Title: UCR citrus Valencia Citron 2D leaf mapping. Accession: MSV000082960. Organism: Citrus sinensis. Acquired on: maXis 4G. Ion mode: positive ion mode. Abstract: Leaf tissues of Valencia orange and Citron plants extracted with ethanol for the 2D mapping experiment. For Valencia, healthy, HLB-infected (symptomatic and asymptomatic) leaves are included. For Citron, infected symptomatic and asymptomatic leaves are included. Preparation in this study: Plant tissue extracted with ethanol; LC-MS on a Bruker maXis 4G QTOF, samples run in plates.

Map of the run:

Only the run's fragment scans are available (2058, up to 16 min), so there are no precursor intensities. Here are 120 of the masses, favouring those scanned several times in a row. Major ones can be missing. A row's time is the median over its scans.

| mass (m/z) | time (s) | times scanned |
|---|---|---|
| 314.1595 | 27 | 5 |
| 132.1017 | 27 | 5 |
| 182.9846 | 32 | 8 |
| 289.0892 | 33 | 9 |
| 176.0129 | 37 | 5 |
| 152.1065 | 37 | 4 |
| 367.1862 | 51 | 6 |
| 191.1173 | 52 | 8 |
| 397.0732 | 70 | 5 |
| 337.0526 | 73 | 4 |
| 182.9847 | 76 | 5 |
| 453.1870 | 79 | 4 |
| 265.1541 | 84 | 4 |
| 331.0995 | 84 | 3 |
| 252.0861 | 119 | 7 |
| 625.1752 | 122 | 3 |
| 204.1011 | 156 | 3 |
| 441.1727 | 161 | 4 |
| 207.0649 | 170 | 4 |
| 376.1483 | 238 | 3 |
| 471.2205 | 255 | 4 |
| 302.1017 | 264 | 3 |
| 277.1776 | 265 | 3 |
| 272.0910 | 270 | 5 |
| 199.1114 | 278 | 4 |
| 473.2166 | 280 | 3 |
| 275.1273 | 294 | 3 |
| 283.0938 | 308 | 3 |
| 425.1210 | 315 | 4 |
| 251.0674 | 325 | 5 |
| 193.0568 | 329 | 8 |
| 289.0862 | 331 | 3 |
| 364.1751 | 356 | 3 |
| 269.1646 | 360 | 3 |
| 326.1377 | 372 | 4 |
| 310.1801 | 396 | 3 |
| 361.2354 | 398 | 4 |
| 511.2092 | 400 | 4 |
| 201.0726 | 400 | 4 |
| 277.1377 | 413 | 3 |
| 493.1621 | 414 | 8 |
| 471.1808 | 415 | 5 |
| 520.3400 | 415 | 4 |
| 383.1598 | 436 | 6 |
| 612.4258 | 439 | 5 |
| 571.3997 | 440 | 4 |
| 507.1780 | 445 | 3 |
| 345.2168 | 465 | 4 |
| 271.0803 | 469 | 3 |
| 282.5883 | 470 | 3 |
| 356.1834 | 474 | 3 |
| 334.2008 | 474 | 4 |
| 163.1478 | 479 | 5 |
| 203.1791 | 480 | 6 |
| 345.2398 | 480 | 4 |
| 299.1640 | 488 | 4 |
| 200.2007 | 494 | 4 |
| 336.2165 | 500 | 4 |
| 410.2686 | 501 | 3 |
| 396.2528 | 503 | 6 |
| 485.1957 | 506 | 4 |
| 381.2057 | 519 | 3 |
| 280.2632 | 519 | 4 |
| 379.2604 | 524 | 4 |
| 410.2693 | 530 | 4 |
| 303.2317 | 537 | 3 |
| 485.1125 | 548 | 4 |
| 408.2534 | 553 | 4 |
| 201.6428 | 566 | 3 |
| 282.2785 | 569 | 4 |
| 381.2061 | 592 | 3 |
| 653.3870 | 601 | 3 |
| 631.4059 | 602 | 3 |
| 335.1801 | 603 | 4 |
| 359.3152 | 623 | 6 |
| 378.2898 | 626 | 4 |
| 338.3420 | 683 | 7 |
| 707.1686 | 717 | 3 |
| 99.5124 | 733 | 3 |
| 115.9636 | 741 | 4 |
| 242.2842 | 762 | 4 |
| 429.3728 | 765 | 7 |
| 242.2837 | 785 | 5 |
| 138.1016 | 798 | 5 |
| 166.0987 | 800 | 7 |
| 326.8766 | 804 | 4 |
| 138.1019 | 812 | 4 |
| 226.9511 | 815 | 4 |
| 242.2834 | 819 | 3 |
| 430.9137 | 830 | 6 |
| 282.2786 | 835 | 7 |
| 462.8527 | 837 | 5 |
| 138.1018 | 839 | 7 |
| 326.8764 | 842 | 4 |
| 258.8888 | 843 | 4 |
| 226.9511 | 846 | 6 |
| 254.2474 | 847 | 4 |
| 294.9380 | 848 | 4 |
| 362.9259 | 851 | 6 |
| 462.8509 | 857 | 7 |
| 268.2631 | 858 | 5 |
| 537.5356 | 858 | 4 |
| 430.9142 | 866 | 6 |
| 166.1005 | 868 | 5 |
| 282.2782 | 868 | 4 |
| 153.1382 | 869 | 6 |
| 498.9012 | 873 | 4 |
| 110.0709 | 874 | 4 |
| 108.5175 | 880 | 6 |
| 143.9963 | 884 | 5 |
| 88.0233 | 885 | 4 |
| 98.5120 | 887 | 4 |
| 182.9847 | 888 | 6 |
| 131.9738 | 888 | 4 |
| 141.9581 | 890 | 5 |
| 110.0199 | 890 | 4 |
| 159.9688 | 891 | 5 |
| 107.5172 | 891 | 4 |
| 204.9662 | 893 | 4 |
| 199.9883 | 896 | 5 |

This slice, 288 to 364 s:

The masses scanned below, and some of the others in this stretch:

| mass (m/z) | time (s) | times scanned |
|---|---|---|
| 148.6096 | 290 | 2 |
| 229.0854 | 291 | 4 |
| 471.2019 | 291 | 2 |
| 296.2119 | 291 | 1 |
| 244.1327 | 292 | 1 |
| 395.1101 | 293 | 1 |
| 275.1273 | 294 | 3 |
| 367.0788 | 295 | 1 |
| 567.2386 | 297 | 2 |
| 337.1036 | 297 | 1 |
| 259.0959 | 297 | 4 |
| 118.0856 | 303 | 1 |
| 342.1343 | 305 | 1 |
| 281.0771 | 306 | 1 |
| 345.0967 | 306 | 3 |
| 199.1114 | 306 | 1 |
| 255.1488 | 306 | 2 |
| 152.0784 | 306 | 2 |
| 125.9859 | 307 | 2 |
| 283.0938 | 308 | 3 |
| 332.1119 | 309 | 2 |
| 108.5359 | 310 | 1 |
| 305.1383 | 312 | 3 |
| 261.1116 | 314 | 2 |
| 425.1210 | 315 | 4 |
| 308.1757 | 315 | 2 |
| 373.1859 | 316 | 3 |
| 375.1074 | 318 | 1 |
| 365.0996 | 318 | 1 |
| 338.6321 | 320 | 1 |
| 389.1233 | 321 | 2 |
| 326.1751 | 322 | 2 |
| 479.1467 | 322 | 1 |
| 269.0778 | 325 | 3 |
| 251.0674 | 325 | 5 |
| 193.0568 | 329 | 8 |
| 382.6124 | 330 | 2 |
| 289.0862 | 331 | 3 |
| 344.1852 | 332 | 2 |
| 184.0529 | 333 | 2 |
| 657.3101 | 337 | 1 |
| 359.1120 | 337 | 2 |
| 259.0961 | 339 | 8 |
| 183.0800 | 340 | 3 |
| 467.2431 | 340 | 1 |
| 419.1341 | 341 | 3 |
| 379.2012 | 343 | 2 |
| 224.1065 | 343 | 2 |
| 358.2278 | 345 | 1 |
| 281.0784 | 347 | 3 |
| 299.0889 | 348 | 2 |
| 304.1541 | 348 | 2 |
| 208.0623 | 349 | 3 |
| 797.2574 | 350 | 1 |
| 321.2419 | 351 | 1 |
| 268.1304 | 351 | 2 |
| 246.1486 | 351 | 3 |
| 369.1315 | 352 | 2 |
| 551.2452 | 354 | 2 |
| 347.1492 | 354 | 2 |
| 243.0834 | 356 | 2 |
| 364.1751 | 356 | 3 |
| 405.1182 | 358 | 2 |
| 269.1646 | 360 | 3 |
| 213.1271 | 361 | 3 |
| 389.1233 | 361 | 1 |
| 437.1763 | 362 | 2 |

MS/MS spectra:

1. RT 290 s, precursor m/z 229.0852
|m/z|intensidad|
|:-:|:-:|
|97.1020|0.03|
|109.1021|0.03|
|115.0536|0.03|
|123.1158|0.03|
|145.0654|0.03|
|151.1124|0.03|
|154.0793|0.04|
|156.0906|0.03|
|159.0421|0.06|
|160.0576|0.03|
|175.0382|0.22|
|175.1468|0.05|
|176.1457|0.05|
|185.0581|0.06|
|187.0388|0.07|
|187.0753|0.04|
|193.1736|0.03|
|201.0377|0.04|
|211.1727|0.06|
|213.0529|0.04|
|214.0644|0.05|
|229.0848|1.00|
The ion is C14H13O3+.

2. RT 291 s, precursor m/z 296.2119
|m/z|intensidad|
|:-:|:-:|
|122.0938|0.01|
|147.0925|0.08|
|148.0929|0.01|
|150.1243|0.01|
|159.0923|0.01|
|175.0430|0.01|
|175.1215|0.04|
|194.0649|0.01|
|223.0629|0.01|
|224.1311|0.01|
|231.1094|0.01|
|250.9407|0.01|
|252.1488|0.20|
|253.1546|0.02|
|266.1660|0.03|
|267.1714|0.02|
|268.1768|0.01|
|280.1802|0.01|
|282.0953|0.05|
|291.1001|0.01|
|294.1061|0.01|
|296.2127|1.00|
C19H26N3+; most likely C19H25N3 as [M+H]+. No structure assigned. A better scan would help confirm this.
Fragment ions:
- 252.1488 C16H18N3+ (loss of C3H8)
- 266.1660 C17H20N3+ (loss of C2H6)
- 267.1714 C17H21N3+•
- 296.2127 precursor
Possible structures for C19H25N3 [M+H]+ (probability):
- CCN(CC)c1ccc(C(=N)c2ccc(N(C)C)cc2)cc1 (15%)
- CCNc1ccc(C(=N)c2ccc(N(CC)CC)cc2)cc1 (in silico) (6%)
- CCc1cccc(N(CC)C(=N)N(C)c2cccc(C)c2)c1 (3%)
- something else (76%)

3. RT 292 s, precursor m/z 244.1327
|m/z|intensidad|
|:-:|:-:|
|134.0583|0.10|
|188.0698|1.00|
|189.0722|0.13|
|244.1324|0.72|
C15H18NO2+; most likely C15H17NO2 as [M+H]+. No structure assigned. A better scan would help confirm this.
Fragment ions:
- 188.0698 C11H10NO2+ (loss of C4H8)
- 244.1324 precursor

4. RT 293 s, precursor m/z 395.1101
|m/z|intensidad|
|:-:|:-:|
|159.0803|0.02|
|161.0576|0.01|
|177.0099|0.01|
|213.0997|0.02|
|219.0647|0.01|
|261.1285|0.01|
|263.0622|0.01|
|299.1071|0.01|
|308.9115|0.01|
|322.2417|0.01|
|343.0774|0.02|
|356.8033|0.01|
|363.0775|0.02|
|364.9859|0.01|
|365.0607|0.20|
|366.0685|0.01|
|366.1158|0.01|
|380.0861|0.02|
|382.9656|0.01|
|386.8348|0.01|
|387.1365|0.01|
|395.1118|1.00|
C20H20NaO7+; most likely C20H20O7 as [M+Na]+. No structure assigned. Class: Flavonoids.
Fragment ions:
- 159.0803 C11H11O+
- 161.0576 C8H10NaO2+
- 219.0647 C12H11O4+
- 343.0774 C16H16NaO7+ (loss of C4H4)
- 365.0607 C18H14NaO7+ (loss of C2H6)
- 395.1118 precursor
Possible structures for C20H20O7 [M+Na]+ (probability):
- Quercetin Pentamethyl Ether, COc1cc(OC)c2c(=O)c(OC)c(-c3ccc(OC)c(OC)c3)oc2c1 (6%)
- Tangeritin, COc1ccc(-c2cc(=O)c3c(OC)c(OC)c(OC)c(OC)c3o2)cc1 (3%)
- COc1cc(OC)c2c(=O)cc(-c3cc(OC)c(OC)c(OC)c3)oc2c1 (3%)
- something else (88%)

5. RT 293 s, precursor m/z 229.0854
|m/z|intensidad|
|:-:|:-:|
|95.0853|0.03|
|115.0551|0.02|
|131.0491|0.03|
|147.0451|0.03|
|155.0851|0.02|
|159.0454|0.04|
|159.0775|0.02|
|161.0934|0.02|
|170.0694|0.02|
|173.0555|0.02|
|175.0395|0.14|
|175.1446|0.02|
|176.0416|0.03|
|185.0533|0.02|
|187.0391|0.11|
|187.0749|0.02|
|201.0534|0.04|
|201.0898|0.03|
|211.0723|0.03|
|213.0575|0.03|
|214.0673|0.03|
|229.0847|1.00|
The ion is C14H13O3+.
Fragment ions:
- 131.0491 C9H7O+ (loss of C5H6O2)
- 155.0851 C12H11+ (loss of C2H2O3)
- 175.0395 C10H7O3+ (loss of C4H6)
- 187.0391 C11H7O3+ (loss of C3H6)
- 187.0749 C12H11O2+ (loss of C2H2O)
- 201.0534 C12H9O3+ (loss of C2H4)
- 201.0898 C13H13O2+ (loss of CO)
- 229.0847 precursor
Possible structures for C14H12O3 [M+H]+ (probability):
- angenomalin, C=C(C)C1Cc2c(ccc3ccc(=O)oc23)O1 (6%)
- 2-prop-1-en-2-yl-2,3-dihydrofuro[2,3-g]chromen-6-one, C=C(C)C1Cc2cc3oc(=O)ccc3cc2O1 (4%)
- something else (90%)

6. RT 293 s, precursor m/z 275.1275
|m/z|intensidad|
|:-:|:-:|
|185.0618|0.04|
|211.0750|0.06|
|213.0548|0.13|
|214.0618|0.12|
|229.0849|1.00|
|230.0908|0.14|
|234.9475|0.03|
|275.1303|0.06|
C16H19O4+; most likely C16H18O4 as [M+H]+. No structure assigned. Class: Coumarins and derivatives.
Fragment ions:
- 211.0750 C14H11O2+
- 213.0548 C13H9O3+
- 214.0618 C13H10O3+•
- 229.0849 C14H13O3+ (loss of C2H6O)
- 275.1303 precursor
Possible structures for C16H18O4 [M+H]+ (probability):
- CCOC(C)(C)C=Cc1cc2ccc(=O)oc2cc1O (in silico) (6%)
- CCOC(C)(C)C1Cc2cc3ccc(=O)oc3cc2O1 (in silico) (5%)
- CCOC1Cc2cc3ccc(=O)oc3cc2OC1(C)C (in silico) (3%)
- something else (86%)

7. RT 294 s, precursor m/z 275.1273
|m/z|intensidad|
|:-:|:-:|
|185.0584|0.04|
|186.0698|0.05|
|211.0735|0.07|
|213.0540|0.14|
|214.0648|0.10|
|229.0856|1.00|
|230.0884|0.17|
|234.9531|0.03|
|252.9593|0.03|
Best ion formula, uncertain: C16H19O4+. A better scan would help confirm this.
Fragment ions:
- 213.0540 C13H9O3+
- 229.0856 C14H13O3+ (loss of C2H6O)

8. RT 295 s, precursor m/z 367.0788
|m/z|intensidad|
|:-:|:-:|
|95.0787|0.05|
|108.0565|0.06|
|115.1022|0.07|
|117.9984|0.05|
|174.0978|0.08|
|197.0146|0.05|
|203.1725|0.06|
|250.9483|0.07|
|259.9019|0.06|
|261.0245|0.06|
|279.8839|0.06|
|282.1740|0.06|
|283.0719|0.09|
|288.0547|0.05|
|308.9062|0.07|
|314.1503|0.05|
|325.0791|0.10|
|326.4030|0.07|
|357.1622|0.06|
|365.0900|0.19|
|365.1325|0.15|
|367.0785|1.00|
Best ion formula, uncertain: C18H16NaO7+.

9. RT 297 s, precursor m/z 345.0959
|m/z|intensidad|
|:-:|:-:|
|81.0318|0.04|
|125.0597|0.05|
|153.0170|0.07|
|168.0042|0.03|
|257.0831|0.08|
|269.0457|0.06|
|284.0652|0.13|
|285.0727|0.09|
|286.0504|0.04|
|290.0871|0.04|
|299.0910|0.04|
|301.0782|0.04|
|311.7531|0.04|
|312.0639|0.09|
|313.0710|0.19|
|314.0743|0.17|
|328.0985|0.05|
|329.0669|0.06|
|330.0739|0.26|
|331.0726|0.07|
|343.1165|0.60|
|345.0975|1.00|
Best ion formula, uncertain: C18H17O7+. A better scan would help confirm this.

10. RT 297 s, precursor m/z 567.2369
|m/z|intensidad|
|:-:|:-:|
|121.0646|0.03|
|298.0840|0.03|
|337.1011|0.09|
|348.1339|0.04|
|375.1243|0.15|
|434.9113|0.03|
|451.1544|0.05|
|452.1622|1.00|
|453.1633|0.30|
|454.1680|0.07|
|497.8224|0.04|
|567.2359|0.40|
Tentative formulas, best first: C27H39N2O9S+ 0.10. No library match.

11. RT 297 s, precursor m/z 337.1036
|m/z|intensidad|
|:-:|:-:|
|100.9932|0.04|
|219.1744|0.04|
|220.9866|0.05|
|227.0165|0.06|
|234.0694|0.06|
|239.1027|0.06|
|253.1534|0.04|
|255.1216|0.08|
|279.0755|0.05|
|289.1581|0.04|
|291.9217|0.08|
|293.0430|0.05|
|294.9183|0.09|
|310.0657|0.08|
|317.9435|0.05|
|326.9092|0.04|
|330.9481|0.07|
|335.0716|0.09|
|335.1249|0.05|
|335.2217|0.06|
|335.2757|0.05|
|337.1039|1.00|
Best ion formula, uncertain: C18H18NaO5+. Another ion of the same compound would help confirm this.

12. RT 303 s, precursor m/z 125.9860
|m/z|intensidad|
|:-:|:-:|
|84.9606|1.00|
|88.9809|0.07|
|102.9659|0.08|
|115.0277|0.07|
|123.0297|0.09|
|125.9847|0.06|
Reads as inorganic or metal-containing ion.

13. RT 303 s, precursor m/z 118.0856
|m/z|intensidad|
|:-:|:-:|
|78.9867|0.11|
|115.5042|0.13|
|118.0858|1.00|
Best ion formula, uncertain: C5H12NO2+. A better scan would help confirm this.

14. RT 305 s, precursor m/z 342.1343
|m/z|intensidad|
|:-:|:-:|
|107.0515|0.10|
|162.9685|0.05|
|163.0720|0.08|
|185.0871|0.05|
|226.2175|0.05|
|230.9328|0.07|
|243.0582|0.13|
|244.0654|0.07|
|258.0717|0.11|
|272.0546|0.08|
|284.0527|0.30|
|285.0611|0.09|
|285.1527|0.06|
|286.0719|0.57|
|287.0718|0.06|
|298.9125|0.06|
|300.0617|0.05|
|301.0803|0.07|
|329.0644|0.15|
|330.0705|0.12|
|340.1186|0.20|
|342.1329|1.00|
Best ion formula, uncertain: C19H20NO5+. A better scan would help confirm this.

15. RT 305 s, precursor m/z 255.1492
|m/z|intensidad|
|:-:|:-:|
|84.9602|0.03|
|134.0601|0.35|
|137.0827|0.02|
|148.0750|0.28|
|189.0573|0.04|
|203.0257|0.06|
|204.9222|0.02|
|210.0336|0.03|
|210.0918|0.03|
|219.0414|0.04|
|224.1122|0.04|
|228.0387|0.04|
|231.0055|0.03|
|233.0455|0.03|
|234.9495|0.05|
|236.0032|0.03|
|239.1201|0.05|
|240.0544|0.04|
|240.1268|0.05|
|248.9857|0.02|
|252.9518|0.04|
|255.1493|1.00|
C16H19N2O+; most likely C16H18N2O as [M+H]+. No structure assigned. Class: Benzene and substituted derivatives.
Fragment ions:
- 134.0601 C8H8NO+
- 148.0750 C9H10NO+
- 210.0918 C14H12NO+ (loss of C2H7N)
- 255.1493 precursor
Possible structures for C16H18N2O [M+H]+ (probability):
- N,N-dimethyl-4-[4-(methylamino)benzoyl]aniline, CNc1ccc(C(=O)c2ccc(N(C)C)cc2)cc1 (38%)
- 1-Ethyl-3-methyldiphenylurea, CCN(C(=O)N(C)c1ccccc1)c1ccccc1 (18%)
- N-benzyl-4-(dimethylamino)benzamide, CN(C)c1ccc(C(=O)NCc2ccccc2)cc1 (5%)
- something else (39%)

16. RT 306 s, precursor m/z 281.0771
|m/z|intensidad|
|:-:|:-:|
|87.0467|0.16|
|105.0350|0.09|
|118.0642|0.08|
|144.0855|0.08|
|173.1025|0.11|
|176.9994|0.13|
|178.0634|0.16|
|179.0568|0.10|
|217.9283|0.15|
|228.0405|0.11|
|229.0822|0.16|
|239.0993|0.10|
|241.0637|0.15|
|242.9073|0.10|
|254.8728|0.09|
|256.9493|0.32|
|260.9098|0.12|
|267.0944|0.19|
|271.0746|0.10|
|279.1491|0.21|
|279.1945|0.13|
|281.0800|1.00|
Low-mass fragments fit 118.0642 C8H8N+. No formula scored well. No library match.

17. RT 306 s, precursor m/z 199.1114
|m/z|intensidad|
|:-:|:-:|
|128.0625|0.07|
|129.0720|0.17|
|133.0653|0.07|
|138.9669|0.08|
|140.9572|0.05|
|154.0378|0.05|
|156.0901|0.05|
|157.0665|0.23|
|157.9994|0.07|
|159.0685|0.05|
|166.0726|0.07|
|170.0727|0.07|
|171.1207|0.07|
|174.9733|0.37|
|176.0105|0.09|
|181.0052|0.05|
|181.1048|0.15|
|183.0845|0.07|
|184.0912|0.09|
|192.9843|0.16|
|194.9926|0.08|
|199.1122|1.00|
Best ion formula, uncertain: C14H15O+.

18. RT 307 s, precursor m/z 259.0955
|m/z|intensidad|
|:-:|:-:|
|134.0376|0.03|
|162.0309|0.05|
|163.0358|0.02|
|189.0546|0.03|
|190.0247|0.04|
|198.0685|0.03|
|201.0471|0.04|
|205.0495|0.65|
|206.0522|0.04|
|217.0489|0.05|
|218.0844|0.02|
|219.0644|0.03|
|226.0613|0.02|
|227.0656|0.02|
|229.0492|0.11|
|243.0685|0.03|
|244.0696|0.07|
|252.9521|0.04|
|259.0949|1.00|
C15H15O4+; most likely C15H14O4 as [M+H]+. No structure assigned.
Fragment ions:
- 189.0546 C11H9O3+ (loss of C4H6O)
- 205.0495 C11H9O4+ (loss of C4H6)
- 217.0489 C12H9O4+ (loss of C3H6)
- 219.0644 C12H11O4+ (loss of C3H4)
- 229.0492 C13H9O4+ (loss of C2H6)
- 259.0949 precursor
Possible structures (probability):
- Cc1cc(=O)c2c(O)c3c(cc2o1)OC(C(C)(C)O)C3 as [M+H-H2O]+ (9%)
- Ptaeroxylin, CC1=CCc2c(cc3oc(C)cc(=O)c3c2O)OC1 as [M+H]+ (4%)
- something else (87%)

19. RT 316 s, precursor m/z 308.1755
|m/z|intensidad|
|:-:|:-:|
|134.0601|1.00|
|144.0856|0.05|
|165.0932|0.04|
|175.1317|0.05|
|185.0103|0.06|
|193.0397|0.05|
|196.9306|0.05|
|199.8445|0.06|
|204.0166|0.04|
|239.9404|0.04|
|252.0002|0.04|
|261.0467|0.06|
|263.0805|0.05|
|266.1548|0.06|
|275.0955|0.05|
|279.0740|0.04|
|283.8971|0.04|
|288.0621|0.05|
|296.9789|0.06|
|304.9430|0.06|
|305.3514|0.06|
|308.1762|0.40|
C19H22N3O+; most likely C19H21N3O as [M+H]+. No structure assigned.
Fragment ions:
- 134.0601 C8H8NO+
- 266.1548 C18H20NO+ (loss of CH2N2)
- 308.1762 precursor
Possible structures for C19H21N3O [M+H]+ (probability):
- Evodiamide, CNc1ccccc1C(=O)N(C)CCc1c[nH]c2ccccc12 (14%)
- something else (86%)

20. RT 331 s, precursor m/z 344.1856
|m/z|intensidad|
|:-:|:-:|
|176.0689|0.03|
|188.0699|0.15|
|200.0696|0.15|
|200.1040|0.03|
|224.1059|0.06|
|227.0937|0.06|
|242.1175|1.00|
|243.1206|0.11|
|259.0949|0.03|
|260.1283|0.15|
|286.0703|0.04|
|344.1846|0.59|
The ion is C20H26NO4+. Class: Quinolines and derivatives.
Fragment ions:
- 188.0699 C11H10NO2+
- 200.0696 C12H10NO2+
- 224.1059 C15H14NO+
- 242.1175 C15H16NO2+
- 260.1283 C15H18NO3+ (loss of C5H8O)
- 344.1846 precursor

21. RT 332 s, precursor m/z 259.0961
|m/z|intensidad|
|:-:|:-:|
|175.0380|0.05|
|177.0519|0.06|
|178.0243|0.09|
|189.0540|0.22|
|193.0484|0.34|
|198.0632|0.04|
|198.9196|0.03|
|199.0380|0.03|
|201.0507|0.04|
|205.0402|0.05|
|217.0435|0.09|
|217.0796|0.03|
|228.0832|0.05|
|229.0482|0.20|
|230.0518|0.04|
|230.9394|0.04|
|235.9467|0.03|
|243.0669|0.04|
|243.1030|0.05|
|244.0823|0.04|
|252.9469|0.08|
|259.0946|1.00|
The ion is C15H15O4+. Class: Coumarins and derivatives.
Fragment ions:
- 175.0380 C10H7O3+ (loss of C5H8O)
- 189.0540 C11H9O3+ (loss of C4H6O)
- 193.0484 C10H9O4+ (loss of C5H6)
- 199.0380 C12H7O3+ (loss of C3H8O)
- 229.0482 C13H9O4+ (loss of C2H6)
- 259.0946 precursor
Possible structures for C15H14O4 [M+H]+ (probability):
- 5-Methoxyseselin, COc1cc2c(c3oc(=O)ccc13)C=CC(C)(C)O2 (10%)
- 5-hydroxy-2,2,8-trimethylpyrano[2,3-f]chromen-10-one, Cc1cc(=O)c2c3c(c(O)cc2o1)C=CC(C)(C)O3 (5%)
- COc1c2c(c(O)c3c(OC)cccc13)C(=O)CC2 (4%)
- something else (81%)

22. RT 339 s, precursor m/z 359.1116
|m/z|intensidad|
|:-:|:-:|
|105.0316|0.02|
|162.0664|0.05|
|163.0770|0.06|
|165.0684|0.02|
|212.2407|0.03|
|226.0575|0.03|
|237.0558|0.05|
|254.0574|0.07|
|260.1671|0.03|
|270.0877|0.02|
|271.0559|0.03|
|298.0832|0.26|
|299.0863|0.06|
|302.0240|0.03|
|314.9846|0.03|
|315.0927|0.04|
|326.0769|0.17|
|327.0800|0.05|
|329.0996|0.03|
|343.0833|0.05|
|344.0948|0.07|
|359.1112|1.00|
C19H19O7+; most likely C19H18O7 as [M+H]+. No structure assigned. Class: Flavonoids.
Fragment ions:
- 162.0664 C10H10O2+•
- 254.0574 C15H10O4+•
- 298.0832 C17H14O5+•
- 326.0769 C18H14O6+•
- 329.0996 C18H17O6+ (loss of CH2O)
- 359.1112 precursor
Possible structures for C19H18O7 [M+H]+ (probability):
- COc1cc(OC)c2c(=O)c(O)c(-c3ccc(OC)c(OC)c3)oc2c1 (32%)
- COc1ccc(-c2oc3c(OC)c(OC)ccc3c(=O)c2O)c(OC)c1 (11%)
- 5,7,3'-Trihydroxy-4',5'-dimethoxy-6,8-dimethylflavone, COc1cc(-c2cc(=O)c3c(O)c(C)c(O)c(C)c3o2)cc(O)c1OC (5%)
- something else (52%)

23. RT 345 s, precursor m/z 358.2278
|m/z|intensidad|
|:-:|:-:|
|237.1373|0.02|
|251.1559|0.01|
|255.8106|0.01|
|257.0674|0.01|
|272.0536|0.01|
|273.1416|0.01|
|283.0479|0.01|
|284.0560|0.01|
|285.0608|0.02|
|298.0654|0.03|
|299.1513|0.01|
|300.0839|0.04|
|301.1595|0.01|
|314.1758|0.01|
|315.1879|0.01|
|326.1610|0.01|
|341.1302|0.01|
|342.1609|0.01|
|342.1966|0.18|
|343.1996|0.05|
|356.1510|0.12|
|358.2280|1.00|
Best ion formula, uncertain: C24H28N3+. A better scan would help confirm this.

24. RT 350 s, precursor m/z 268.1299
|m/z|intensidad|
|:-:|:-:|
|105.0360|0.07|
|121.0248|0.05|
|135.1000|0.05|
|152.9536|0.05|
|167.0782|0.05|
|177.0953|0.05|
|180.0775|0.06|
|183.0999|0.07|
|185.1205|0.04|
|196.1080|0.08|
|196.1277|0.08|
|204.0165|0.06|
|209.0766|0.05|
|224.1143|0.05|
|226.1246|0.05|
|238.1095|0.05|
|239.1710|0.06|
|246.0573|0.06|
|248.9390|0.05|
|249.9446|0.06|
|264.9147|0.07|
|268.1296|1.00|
Best ion formula, uncertain: C15H19NNaO2+. Another ion of the same compound would help confirm this.

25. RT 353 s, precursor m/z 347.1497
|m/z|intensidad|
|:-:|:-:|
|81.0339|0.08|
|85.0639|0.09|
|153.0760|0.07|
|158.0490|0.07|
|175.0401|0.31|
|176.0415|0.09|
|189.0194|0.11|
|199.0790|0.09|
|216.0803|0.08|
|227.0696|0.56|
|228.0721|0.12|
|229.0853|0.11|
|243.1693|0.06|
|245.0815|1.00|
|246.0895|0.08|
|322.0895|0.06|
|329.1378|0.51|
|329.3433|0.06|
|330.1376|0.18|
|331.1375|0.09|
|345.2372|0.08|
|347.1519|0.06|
C19H23O6+; most likely C19H22O6 as [M+H]+. No structure assigned. Class: Coumarins and derivatives.
Fragment ions:
- 81.0339 C5H5O+
- 85.0639 C5H9O+
- 153.0760 C5H13O5+
- 227.0696 C14H11O3+
- 229.0853 C14H13O3+
- 245.0815 C14H13O4+
- 329.1378 C19H21O5+ (loss of H2O)
- 347.1519 precursor
Possible structures for C19H22O6 [M+H]+ (probability):
- CC(C)CC(=O)OC1C(O)c2c(ccc3ccc(=O)oc23)OC1(C)C (47%)
- CCC(C)C(=O)OC1C(O)c2c(ccc3ccc(=O)oc23)OC1(C)C (8%)
- CC(C)CC(=O)OC1c2c(ccc3ccc(=O)oc23)OC(C)(C)C1O (3%)
- something else (42%)

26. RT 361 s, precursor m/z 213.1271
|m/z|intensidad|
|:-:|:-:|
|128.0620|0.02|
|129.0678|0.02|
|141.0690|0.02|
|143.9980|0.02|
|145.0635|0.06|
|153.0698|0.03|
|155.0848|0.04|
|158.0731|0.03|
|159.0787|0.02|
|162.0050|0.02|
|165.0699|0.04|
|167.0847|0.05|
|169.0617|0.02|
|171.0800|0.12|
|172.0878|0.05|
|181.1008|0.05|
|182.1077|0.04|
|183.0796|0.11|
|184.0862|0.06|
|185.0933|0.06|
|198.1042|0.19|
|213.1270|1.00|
The ion is C15H17O+.
Fragment ions:
- 128.0620 C10H8+•
- 141.0690 C11H9+ (loss of C4H8O)
- 153.0698 C12H9+ (loss of C3H8O)
- 155.0848 C12H11+ (loss of C3H6O)
- 158.0731 C11H10O+•
- 165.0699 C13H9+
- 167.0847 C13H11+ (loss of C2H6O)
- 171.0800 C12H11O+ (loss of C3H6)
- 172.0878 C12H12O+•
- 181.1008 C14H13+ (loss of CH4O)
- 182.1077 C14H14+•
- 183.0796 C13H11O+ (loss of C2H6)
- 198.1042 C14H14O+•
- 213.1270 precursor

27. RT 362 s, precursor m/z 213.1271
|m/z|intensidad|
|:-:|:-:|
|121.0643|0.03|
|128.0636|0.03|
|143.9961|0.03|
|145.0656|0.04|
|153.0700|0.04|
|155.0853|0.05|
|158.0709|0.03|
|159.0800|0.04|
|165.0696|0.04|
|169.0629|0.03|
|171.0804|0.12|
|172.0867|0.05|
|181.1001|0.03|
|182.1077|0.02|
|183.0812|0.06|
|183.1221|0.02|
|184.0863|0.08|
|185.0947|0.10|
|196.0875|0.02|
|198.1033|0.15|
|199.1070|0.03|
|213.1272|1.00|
The ion is C15H17O+.
Fragment ions:
- 121.0643 C8H9O+ (loss of C7H8)
- 153.0700 C12H9+ (loss of C3H8O)
- 155.0853 C12H11+ (loss of C3H6O)
- 159.0800 C11H11O+ (loss of C4H6)
- 165.0696 C13H9+
- 171.0804 C12H11O+ (loss of C3H6)
- 181.1001 C14H13+ (loss of CH4O)
- 182.1077 C14H14+•
- 185.0947 C13H13O+ (loss of C2H4)
- 198.1033 C14H14O+•
- 213.1272 precursor

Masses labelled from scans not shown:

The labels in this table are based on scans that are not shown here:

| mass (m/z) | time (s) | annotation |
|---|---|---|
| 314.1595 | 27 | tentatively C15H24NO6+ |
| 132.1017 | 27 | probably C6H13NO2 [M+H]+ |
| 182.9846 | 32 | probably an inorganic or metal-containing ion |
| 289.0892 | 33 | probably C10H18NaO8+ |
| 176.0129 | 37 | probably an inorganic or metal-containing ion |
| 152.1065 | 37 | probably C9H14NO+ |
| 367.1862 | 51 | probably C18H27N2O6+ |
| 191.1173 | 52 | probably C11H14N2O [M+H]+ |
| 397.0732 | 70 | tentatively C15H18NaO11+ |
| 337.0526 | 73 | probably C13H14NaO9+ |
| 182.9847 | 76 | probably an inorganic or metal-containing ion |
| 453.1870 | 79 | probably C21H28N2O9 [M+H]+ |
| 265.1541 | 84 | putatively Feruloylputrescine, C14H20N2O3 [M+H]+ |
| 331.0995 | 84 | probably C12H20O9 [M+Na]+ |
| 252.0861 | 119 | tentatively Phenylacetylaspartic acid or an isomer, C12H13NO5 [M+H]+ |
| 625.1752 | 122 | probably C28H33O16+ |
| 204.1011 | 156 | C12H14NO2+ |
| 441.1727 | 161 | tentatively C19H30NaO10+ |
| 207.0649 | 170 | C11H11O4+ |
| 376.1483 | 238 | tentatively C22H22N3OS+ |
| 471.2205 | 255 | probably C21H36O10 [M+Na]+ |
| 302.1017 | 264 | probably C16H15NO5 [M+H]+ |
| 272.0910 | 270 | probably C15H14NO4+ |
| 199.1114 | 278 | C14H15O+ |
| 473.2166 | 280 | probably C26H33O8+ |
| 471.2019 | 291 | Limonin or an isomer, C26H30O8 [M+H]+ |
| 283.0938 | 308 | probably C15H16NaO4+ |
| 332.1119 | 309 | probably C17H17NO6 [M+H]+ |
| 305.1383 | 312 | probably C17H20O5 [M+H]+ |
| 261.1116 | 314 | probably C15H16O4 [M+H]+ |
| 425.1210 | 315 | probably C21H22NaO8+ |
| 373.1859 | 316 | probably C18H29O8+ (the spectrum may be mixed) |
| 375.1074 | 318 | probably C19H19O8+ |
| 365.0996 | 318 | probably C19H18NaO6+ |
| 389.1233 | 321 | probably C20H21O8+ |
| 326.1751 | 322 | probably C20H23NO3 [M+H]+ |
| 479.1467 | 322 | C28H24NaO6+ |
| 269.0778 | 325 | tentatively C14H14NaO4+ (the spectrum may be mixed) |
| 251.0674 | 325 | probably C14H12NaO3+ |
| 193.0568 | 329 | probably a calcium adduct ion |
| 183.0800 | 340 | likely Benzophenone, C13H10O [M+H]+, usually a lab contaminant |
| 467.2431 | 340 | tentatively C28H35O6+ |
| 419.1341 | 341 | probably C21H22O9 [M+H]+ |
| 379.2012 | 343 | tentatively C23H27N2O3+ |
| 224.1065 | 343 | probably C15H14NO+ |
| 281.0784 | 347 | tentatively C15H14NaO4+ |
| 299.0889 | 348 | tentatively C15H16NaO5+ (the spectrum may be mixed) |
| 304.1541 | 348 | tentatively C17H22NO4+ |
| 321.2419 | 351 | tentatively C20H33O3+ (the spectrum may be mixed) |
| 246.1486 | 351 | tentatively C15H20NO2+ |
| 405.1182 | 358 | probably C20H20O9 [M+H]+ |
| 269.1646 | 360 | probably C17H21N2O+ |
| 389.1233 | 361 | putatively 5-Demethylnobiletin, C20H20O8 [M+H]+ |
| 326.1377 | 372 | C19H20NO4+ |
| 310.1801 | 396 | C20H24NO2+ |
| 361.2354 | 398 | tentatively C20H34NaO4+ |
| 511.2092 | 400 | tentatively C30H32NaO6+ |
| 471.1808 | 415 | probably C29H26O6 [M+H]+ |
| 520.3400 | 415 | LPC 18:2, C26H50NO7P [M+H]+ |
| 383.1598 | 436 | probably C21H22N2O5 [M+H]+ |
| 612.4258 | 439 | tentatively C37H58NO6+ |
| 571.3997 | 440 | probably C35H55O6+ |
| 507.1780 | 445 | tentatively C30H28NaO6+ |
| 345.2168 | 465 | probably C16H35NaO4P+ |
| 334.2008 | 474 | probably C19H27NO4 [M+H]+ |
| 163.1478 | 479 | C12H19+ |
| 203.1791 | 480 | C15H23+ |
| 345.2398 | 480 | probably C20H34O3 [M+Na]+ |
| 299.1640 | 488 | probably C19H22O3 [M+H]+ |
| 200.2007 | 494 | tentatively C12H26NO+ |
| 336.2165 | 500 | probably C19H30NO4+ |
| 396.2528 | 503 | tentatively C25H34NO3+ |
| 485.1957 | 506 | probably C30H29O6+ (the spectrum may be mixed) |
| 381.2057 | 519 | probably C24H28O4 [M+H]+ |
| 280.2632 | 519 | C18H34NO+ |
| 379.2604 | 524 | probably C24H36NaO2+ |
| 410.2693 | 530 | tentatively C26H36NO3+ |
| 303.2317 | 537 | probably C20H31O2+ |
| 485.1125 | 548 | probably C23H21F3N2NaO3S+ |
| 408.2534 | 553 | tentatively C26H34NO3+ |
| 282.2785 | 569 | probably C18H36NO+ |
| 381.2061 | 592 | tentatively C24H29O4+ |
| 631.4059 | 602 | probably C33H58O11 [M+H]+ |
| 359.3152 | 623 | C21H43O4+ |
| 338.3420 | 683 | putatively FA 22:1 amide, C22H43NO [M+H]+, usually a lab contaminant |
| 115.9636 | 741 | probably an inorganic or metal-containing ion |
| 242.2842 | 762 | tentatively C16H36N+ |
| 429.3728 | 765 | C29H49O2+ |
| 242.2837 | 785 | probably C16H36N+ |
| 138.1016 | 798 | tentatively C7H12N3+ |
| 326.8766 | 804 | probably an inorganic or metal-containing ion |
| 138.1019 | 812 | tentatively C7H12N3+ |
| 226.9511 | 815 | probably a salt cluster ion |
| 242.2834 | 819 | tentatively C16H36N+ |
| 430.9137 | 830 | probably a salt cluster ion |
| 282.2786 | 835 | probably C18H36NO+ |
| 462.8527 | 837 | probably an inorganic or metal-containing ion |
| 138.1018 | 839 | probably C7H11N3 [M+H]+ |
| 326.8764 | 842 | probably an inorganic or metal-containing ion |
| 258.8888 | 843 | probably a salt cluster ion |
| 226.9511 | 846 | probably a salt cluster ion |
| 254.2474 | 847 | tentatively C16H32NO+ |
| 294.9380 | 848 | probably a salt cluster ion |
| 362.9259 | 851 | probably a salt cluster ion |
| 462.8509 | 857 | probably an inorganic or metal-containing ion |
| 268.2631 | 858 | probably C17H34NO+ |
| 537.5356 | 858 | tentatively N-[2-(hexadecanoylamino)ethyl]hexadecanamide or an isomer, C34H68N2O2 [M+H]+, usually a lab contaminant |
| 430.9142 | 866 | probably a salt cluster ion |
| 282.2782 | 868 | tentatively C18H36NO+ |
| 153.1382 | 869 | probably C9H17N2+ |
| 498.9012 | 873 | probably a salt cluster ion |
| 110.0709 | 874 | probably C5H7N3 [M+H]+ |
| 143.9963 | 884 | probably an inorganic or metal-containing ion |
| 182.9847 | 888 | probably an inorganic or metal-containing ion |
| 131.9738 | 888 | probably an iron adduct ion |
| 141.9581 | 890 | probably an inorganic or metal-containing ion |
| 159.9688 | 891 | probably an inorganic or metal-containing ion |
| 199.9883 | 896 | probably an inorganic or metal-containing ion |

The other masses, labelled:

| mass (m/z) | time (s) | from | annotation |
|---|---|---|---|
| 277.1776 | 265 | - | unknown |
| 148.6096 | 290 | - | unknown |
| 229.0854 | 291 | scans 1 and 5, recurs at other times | probably C14H13O3+ (perhaps background, or a peak's tail) |
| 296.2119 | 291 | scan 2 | probably C19H25N3 [M+H]+ |
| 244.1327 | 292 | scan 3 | probably C15H17NO2 [M+H]+ |
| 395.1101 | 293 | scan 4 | probably C20H20O7 [M+Na]+ |
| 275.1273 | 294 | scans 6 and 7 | probably C16H18O4 [M+H]+ |
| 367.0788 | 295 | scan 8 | tentatively C18H16NaO7+ |
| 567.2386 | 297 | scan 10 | unknown |
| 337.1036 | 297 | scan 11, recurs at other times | tentatively C18H18NaO5+ (perhaps background, or a peak's tail) |
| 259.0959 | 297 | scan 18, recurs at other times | probably C15H14O4 [M+H]+ (perhaps background, or a peak's tail) |
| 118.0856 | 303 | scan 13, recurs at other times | tentatively C5H12NO2+ (perhaps background, or a peak's tail) |
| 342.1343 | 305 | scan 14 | tentatively C19H20NO5+ |
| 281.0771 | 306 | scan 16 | unknown |
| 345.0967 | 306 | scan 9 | tentatively C18H17O7+ |
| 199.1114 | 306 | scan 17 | tentatively C14H15O+ |
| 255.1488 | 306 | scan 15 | probably C16H18N2O [M+H]+ |
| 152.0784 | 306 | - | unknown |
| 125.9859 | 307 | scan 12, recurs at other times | probably an inorganic or metal-containing ion (perhaps background, or a peak's tail) |
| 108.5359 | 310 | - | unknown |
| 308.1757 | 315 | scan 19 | probably C19H21N3O [M+H]+ |
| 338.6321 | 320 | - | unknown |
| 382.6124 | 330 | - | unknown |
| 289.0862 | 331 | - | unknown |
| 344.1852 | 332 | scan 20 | C20H26NO4+ |
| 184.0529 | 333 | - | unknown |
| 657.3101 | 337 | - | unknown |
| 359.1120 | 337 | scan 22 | probably C19H18O7 [M+H]+ |
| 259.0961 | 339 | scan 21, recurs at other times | C15H15O4+ (perhaps background, or a peak's tail) |
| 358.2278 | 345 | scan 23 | tentatively C24H28N3+ |
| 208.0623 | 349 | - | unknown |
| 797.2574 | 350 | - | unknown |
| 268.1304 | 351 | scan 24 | tentatively C15H19NNaO2+ |
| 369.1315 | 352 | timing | probably [M+Na]+ of the molecule that gives 347.1492 (C19H22O6) |
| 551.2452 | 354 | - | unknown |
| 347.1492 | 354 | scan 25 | probably C19H22O6 [M+H]+ |
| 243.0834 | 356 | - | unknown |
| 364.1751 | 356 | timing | probably [M+NH4]+ of the molecule that gives 347.1492 (C19H22O6) |
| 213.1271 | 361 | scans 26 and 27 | C15H17O+ |
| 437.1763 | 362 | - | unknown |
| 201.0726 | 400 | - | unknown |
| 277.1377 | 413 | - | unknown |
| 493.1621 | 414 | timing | probably [M+Na]+ of the molecule that gives 471.1808 (C29H26O6) |
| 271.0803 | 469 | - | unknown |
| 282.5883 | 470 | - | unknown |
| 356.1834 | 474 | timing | probably [M+Na]+ of the molecule that gives 334.2008 (C19H27NO4) |
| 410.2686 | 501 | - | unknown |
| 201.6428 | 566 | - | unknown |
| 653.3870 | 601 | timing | probably [M+Na]+ of the molecule that gives 631.4059 (C33H58O11) |
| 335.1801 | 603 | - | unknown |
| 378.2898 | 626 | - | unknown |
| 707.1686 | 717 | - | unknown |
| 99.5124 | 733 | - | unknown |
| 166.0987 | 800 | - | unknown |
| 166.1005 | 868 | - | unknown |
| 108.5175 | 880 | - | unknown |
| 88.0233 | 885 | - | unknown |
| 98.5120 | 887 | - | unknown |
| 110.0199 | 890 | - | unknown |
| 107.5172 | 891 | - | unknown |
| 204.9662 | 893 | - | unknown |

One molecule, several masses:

- At 354 s, 3 masses probably come from one molecule, C19H22O6: 347.1492 [M+H]+, 369.1315 [M+Na]+ and 364.1751 [M+NH4]+.
- At 415 s, 2 masses probably come from one molecule, C29H26O6: 471.1808 [M+H]+ and 493.1621 [M+Na]+.
- At 474 s, 2 masses probably come from one molecule, C19H27NO4: 334.2008 [M+H]+ and 356.1834 [M+Na]+.
- At 602 s, 2 masses probably come from one molecule, C33H58O11: 631.4059 [M+H]+ and 653.3870 [M+Na]+.